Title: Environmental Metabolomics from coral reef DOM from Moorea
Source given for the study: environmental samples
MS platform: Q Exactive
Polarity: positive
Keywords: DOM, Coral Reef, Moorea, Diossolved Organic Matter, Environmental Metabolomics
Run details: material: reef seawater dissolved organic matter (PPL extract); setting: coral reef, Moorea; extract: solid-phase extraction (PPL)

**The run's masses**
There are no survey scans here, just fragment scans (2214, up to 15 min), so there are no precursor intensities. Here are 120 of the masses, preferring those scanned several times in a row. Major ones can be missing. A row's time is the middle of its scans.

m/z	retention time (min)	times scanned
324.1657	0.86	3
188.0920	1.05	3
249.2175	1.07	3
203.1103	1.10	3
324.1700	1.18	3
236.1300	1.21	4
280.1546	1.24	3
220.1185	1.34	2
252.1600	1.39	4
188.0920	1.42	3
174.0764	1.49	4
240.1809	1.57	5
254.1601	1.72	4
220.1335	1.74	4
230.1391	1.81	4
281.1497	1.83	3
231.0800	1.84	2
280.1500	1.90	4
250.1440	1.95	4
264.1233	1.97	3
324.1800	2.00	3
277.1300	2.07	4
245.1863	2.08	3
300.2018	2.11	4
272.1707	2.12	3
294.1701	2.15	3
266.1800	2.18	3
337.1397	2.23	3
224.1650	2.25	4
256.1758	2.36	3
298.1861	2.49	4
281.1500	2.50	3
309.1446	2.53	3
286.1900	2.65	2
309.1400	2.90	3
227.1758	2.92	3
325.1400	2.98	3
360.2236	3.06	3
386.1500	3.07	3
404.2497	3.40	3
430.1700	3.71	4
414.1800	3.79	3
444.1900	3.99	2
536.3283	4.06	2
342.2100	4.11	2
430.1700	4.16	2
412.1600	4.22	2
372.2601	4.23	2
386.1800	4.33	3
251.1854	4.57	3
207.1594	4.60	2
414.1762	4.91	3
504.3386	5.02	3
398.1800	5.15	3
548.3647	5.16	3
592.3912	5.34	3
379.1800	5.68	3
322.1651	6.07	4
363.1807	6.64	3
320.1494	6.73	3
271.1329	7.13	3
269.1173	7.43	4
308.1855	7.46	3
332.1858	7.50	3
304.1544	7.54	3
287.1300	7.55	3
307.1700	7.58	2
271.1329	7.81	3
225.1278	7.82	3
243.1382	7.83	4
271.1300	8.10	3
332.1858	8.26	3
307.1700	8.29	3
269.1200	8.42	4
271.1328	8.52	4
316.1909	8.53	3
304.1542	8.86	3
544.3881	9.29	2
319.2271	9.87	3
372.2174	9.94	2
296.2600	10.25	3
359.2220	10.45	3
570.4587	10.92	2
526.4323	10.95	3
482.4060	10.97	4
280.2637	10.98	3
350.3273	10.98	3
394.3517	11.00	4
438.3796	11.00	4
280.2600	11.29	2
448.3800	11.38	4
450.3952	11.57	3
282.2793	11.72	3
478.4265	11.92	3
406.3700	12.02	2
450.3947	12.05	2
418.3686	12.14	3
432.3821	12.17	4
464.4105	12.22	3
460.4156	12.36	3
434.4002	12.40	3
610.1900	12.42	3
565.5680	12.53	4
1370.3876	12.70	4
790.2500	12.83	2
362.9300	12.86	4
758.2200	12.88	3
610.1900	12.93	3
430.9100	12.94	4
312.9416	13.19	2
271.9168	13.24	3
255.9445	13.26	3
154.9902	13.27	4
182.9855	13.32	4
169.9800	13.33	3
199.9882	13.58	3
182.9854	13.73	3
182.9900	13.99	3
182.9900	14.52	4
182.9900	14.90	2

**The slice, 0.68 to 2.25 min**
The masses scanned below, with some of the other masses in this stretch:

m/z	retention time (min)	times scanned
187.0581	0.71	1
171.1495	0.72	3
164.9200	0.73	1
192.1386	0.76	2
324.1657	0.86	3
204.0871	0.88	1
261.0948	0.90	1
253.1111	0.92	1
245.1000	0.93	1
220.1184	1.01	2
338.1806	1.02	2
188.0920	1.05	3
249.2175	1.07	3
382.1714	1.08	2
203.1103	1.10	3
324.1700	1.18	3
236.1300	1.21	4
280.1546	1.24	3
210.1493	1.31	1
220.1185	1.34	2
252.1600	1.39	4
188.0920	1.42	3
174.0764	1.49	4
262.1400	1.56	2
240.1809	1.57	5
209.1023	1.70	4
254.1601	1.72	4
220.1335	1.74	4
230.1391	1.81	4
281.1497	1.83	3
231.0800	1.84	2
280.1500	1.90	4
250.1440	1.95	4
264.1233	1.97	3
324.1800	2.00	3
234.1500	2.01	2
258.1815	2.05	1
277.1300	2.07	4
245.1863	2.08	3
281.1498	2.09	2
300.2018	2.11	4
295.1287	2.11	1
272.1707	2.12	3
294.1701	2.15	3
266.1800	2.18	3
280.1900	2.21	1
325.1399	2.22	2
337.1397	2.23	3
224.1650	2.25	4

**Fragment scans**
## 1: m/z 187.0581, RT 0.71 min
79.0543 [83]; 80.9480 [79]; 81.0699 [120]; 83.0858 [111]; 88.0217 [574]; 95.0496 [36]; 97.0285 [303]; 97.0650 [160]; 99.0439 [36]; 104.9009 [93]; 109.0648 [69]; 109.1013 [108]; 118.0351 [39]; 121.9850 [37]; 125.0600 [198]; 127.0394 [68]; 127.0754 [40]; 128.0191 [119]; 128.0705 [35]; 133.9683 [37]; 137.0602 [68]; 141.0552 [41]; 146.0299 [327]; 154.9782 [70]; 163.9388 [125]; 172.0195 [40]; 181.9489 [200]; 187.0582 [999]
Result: Tentative composition C6H12NaO5+. This scan alone may not settle the call.

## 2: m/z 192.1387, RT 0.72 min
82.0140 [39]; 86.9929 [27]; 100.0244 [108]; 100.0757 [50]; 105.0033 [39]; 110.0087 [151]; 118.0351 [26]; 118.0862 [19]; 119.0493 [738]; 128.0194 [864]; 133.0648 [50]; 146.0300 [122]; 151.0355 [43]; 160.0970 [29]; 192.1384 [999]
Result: Composition C12H18NO+; not identified further.

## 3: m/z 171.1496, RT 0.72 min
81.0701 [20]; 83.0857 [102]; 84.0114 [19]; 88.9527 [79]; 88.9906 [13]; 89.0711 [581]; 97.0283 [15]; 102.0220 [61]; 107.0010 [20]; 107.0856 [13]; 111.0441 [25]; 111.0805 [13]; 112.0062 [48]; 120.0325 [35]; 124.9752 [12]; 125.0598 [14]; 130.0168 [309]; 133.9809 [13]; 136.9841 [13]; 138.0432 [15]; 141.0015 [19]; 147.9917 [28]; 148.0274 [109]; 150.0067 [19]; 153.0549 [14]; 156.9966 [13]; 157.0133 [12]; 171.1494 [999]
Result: Likely formula C9H18N2O ([M+H]+, ion C9H19N2O+). This scan alone may not settle the call. Confidence 0.77.
Peaks: m/z 83.0857 C6H11+ (loss of C3H8N2O); m/z 89.0711 C3H9N2O+ (loss of C6H10); m/z 171.1494 C9H19N2O+ (precursor)

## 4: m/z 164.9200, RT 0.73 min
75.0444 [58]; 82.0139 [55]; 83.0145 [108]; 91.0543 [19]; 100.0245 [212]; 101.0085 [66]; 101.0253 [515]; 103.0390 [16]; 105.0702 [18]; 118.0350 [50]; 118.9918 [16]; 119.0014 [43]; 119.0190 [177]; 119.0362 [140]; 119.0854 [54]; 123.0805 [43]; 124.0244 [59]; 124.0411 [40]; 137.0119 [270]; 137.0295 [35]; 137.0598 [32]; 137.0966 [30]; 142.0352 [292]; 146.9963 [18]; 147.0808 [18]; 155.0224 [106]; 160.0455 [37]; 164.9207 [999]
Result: No confident formula. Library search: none.

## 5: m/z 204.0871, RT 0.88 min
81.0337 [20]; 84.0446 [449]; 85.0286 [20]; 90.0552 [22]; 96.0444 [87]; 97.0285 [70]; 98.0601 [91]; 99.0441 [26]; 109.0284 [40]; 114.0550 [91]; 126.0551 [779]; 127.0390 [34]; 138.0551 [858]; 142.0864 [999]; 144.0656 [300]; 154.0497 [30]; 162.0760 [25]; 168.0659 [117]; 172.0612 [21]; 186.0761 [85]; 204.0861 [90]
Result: [M+H-H2O]+ of C8H15NO6; probably N-acetylglucosamine, CC(=O)NC1C(O)OC(CO)C(O)C1O or a near isomer. Confidence 0.75. Likely class: Organooxygen compounds.
Structure candidates for C8H15NO6 [M+H-H2O]+, most likely first: 0.44 N-acetylglucosamine, CC(=O)NC1C(O)OC(CO)C(O)C1O; 0.05 N-Acetyl-D-Mannosamine, CC(=O)NC(C=O)C(O)C(O)C(O)CO; 0.51 none of these
Peaks: m/z 84.0446 C4H6NO+; m/z 96.0444 C5H6NO+; m/z 97.0285 C5H5O2+; m/z 98.0601 C5H8NO+; m/z 109.0284 C6H5O2+; m/z 114.0550 C5H8NO2+ (loss of C3H6O3); m/z 126.0551 C6H8NO2+ (loss of C2H6O3); m/z 138.0551 C7H8NO2+; m/z 142.0864 C7H12NO2+ (loss of CH2O3); m/z 144.0656 C6H10NO3+ (loss of C2H4O2); m/z 168.0659 C8H10NO3+ (loss of 2 H2O); m/z 186.0761 C8H12NO4+ (loss of H2O); m/z 204.0861 C8H14NO5+ (precursor)

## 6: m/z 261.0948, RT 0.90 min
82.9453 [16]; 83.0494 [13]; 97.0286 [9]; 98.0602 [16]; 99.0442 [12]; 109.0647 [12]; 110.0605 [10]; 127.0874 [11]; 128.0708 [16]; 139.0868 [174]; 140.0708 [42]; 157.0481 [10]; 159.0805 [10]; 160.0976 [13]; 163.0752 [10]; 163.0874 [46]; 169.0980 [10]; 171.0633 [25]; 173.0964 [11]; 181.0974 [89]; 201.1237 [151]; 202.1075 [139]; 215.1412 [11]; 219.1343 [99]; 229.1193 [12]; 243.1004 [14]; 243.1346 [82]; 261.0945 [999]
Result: Tentative composition C9H18NaO7+.

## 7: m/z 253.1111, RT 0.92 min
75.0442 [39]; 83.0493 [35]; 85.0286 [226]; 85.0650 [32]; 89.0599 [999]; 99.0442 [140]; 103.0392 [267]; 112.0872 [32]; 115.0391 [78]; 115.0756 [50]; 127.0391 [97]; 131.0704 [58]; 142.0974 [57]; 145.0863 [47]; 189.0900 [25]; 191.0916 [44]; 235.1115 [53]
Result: Fragments with one fitting formula: 142.0974 C6H12N3O+, 131.0704 C6H11O3+, 115.0756 C6H11O2+, 103.0392 C4H7O3+, 89.0599 C4H9O2+. No confident formula. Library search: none.

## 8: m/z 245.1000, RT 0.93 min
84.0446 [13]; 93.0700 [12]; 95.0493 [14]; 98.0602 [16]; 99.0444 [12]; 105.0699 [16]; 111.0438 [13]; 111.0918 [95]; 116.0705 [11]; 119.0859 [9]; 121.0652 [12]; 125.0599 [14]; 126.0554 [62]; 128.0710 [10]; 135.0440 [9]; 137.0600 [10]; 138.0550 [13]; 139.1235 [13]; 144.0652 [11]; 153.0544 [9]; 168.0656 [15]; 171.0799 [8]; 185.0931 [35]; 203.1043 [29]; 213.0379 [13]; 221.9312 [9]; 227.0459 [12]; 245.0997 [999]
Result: Tentative composition C9H18NaO6+. This scan alone may not settle the call.

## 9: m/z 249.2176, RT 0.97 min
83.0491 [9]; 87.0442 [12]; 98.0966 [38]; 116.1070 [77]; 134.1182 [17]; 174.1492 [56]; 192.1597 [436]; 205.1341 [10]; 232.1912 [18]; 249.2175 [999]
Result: Likely formula C12H28N2O3 ([M+H]+, ion C12H29N2O3+). Confidence 0.87.
Structure candidates for C12H28N2O3 [M+H]+, most likely first: 0.43 3-[3-[3-(3-aminopropoxy)propoxy]propoxy]propan-1-amine, NCCCOCCCOCCCOCCCN; 0.10 1-[2-[2-(2-aminopropoxy)propoxy]propoxy]propan-2-amine, CC(N)COCC(C)OCC(C)OCC(C)N; 0.47 none of these
Peaks: m/z 98.0966 C6H12N+; m/z 116.1070 C6H14NO+; m/z 174.1492 C9H20NO2+ (loss of C3H9NO); m/z 192.1597 C9H22NO3+ (loss of C3H7N); m/z 232.1912 C12H26NO3+ (loss of NH3); m/z 249.2175 C12H29N2O3+ (precursor)

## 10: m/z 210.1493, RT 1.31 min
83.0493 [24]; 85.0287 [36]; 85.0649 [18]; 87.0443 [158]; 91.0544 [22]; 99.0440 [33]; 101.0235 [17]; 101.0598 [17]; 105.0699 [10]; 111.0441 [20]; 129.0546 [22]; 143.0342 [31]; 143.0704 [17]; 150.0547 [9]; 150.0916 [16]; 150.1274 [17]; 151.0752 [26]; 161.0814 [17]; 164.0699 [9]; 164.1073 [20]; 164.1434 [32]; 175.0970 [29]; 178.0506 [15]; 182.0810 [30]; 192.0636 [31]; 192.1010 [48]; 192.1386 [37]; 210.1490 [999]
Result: Composition C12H20NO2+; not identified further. Confidence 1.00.
Peaks: m/z 83.0493 C5H7O+; m/z 85.0287 C4H5O2+; m/z 85.0649 C5H9O+; m/z 87.0443 C4H7O2+; m/z 91.0544 C7H7+; m/z 99.0440 C5H7O2+; m/z 101.0598 C5H9O2+; m/z 105.0699 C8H9+; m/z 111.0441 C6H7O2+ (loss of C6H13N); m/z 150.0916 C9H12NO+ (loss of C3H8O); m/z 150.1274 C10H16N+ (loss of C2H4O2); m/z 151.0752 C9H11O2+ (loss of C3H9N); m/z 164.1073 C10H14NO+ (loss of C2H6O); m/z 164.1434 C11H18N+ (loss of CH2O2); m/z 192.1386 C12H18NO+ (loss of H2O); m/z 210.1490 C12H20NO2+ (precursor)

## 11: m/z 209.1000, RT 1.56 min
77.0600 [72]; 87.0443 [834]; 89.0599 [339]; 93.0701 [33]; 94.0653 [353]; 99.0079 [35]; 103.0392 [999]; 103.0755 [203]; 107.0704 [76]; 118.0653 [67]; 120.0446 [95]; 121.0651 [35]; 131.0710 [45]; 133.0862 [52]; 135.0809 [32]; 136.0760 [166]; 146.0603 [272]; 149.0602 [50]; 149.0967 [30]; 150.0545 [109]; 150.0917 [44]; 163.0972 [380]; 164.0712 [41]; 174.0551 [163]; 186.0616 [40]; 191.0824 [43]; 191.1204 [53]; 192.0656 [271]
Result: No confident formula. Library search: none.

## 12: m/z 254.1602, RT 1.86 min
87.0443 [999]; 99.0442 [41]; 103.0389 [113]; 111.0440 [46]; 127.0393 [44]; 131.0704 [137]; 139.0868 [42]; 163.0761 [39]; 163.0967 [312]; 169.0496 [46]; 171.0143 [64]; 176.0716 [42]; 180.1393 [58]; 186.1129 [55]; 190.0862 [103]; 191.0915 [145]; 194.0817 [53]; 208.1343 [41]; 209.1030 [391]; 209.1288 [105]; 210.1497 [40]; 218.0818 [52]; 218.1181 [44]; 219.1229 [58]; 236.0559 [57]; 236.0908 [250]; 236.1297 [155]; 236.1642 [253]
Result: Likely formula C10H20O6 ([M+NH4]+, ion C10H24NO6+). Confidence 0.75.
Peaks: m/z 87.0443 C4H7O2+; m/z 99.0442 C5H7O2+; m/z 103.0389 C4H7O3+; m/z 111.0440 C6H7O2+; m/z 127.0393 C6H7O3+; m/z 131.0704 C6H11O3+; m/z 163.0967 C7H15O4+ (loss of C3H9NO2); m/z 186.1129 C9H16NO3+; m/z 191.0915 C8H15O5+; m/z 209.1030 C8H17O6+ (loss of C2H7N); m/z 219.1229 C10H19O5+ (loss of H2O + NH3)

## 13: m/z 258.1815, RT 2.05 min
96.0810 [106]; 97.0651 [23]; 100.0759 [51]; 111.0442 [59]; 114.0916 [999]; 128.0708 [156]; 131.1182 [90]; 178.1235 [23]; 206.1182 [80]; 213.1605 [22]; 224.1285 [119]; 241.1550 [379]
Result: Likely formula C12H23N3O3 ([M+H]+, ion C12H24N3O3+). Confidence 0.97. Likely class: Fatty Acyls.
Structure candidates for C12H23N3O3 [M+H]+, most likely first: 0.18 NC(=O)CCCCCNC(=O)CCCCC(N)=O (in silico); 0.82 none of these
Peaks: m/z 96.0810 C6H10N+; m/z 100.0759 C5H10NO+; m/z 111.0442 C6H7O2+; m/z 114.0916 C6H12NO+; m/z 128.0708 C6H10NO2+; m/z 131.1182 C6H15N2O+; m/z 241.1550 C12H21N2O3+ (loss of NH3)

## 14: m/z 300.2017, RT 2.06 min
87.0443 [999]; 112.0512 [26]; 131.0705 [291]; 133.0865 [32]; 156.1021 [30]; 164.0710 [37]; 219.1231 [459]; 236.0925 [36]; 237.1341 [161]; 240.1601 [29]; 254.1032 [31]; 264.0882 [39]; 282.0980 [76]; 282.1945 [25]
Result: Tentatively Hexaethylene glycol, OCCOCCOCCOCCOCCOCCO (C12H26O7, [M+NH4]+). Confidence 0.59.
Structure candidates for C12H26O7 [M+NH4]+, most likely first: 0.59 Hexaethylene glycol, OCCOCCOCCOCCOCCOCCO; 0.41 none of these
Peaks: m/z 87.0443 C4H7O2+; m/z 131.0705 C6H11O3+; m/z 219.1231 C10H19O5+; m/z 237.1341 C10H21O6+

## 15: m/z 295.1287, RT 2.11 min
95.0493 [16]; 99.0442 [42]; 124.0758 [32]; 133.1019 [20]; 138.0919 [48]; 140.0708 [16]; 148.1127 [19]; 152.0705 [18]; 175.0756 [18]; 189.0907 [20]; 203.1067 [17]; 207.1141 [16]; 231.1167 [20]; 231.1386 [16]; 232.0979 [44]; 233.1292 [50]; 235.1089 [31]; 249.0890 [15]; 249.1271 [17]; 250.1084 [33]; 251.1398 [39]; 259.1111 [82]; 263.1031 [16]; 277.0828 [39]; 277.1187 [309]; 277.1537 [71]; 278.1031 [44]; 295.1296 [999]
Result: Composition C14H19N2O5+; not identified further. Confidence 1.00.
Peaks: m/z 95.0493 C6H7O+; m/z 99.0442 C5H7O2+; m/z 124.0758 C7H10NO+; m/z 133.1019 C10H13+; m/z 138.0919 C8H12NO+; m/z 140.0708 C7H10NO2+; m/z 148.1127 C10H14N+; m/z 152.0705 C8H10NO2+; m/z 175.0756 C11H11O2+; m/z 189.0907 C12H13O2+; m/z 203.1067 C13H15O2+ (loss of CH4N2O3); m/z 207.1141 C11H15N2O2+ (loss of C3H4O3); m/z 232.0979 C13H14NO3+ (loss of CH5NO2); m/z 233.1292 C13H17N2O2+ (loss of CH2O3); m/z 235.1089 C12H15N2O3+ (loss of C2H4O2); m/z 250.1084 C13H16NO4+ (loss of CH3NO); m/z 251.1398 C13H19N2O3+ (loss of CO2); m/z 263.1031 C13H15N2O4+ (loss of CH4O); m/z 277.1187 C14H17N2O4+ (loss of H2O); m/z 278.1031 C14H16NO5+ (loss of NH3); m/z 295.1296 C14H19N2O5+ (precursor)

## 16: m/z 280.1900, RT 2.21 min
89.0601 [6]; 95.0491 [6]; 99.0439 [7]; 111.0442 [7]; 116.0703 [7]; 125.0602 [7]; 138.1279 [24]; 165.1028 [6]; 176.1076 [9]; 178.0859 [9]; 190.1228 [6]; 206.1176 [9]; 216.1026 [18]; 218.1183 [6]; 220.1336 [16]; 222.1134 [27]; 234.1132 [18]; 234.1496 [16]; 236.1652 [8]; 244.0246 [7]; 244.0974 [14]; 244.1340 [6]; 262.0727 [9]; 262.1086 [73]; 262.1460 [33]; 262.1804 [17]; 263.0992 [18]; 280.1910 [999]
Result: Tentative composition C16H26NO3+. This scan alone may not settle the call.

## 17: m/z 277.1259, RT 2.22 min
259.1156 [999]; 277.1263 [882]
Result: Likely formula C10H22O7 ([M+Na]+, ion C10H22NaO7+). Another ion of the same compound would help confirm this. Confidence 0.77.
Peaks: m/z 259.1156 C10H20NaO6+ (loss of H2O); m/z 277.1263 C10H22NaO7+ (precursor)

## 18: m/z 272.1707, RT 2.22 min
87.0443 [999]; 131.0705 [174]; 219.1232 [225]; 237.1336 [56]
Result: Likely formula C10H22O7 ([M+NH4]+, ion C10H26NO7+). Confidence 0.83.
Peaks: m/z 87.0443 C4H7O2+; m/z 131.0705 C6H11O3+; m/z 219.1232 C10H19O5+ (loss of 2 H2O + NH3); m/z 237.1336 C10H21O6+ (loss of H2O + NH3)

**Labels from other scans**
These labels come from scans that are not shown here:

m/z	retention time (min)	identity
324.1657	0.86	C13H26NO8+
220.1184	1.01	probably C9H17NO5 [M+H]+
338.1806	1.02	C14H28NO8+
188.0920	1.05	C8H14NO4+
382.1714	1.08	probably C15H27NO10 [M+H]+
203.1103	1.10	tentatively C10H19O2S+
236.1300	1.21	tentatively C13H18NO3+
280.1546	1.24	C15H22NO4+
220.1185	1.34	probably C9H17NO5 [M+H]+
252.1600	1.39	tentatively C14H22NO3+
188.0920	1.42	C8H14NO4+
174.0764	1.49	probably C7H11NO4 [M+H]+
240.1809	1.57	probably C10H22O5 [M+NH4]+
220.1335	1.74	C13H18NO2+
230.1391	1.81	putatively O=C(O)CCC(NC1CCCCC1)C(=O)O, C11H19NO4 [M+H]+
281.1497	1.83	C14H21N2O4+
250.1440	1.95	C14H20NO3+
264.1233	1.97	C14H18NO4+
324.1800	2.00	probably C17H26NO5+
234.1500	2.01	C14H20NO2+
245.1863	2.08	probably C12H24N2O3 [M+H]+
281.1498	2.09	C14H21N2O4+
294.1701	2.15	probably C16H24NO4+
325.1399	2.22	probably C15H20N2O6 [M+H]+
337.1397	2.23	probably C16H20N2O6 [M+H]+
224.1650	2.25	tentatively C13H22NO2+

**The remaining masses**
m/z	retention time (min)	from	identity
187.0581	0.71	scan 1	tentatively C6H12NaO5+
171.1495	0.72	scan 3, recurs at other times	probably C9H18N2O [M+H]+ (perhaps background, or a peak's tail)
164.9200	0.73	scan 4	no label
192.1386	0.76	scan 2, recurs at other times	probably C12H18NO+ (perhaps background, or a peak's tail)
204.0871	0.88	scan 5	likely N-acetylglucosamine or an isomer, C8H15NO6 [M+H-H2O]+
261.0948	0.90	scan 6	tentatively C9H18NaO7+
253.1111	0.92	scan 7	no label
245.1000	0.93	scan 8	tentatively C9H18NaO6+
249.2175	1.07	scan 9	probably C12H28N2O3 [M+H]+
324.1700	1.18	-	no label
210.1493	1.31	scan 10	C12H20NO2+
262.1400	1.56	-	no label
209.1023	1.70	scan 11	no label
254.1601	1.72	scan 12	probably C10H20O6 [M+NH4]+
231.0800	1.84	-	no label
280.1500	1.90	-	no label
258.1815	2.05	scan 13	probably C12H23N3O3 [M+H]+
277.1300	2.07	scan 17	probably C10H22O7 [M+Na]+
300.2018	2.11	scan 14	tentatively Hexaethylene glycol, C12H26O7 [M+NH4]+, usually a lab contaminant
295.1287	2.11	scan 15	C14H19N2O5+
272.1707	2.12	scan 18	probably C10H22O7 [M+NH4]+
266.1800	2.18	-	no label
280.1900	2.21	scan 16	tentatively C16H26NO3+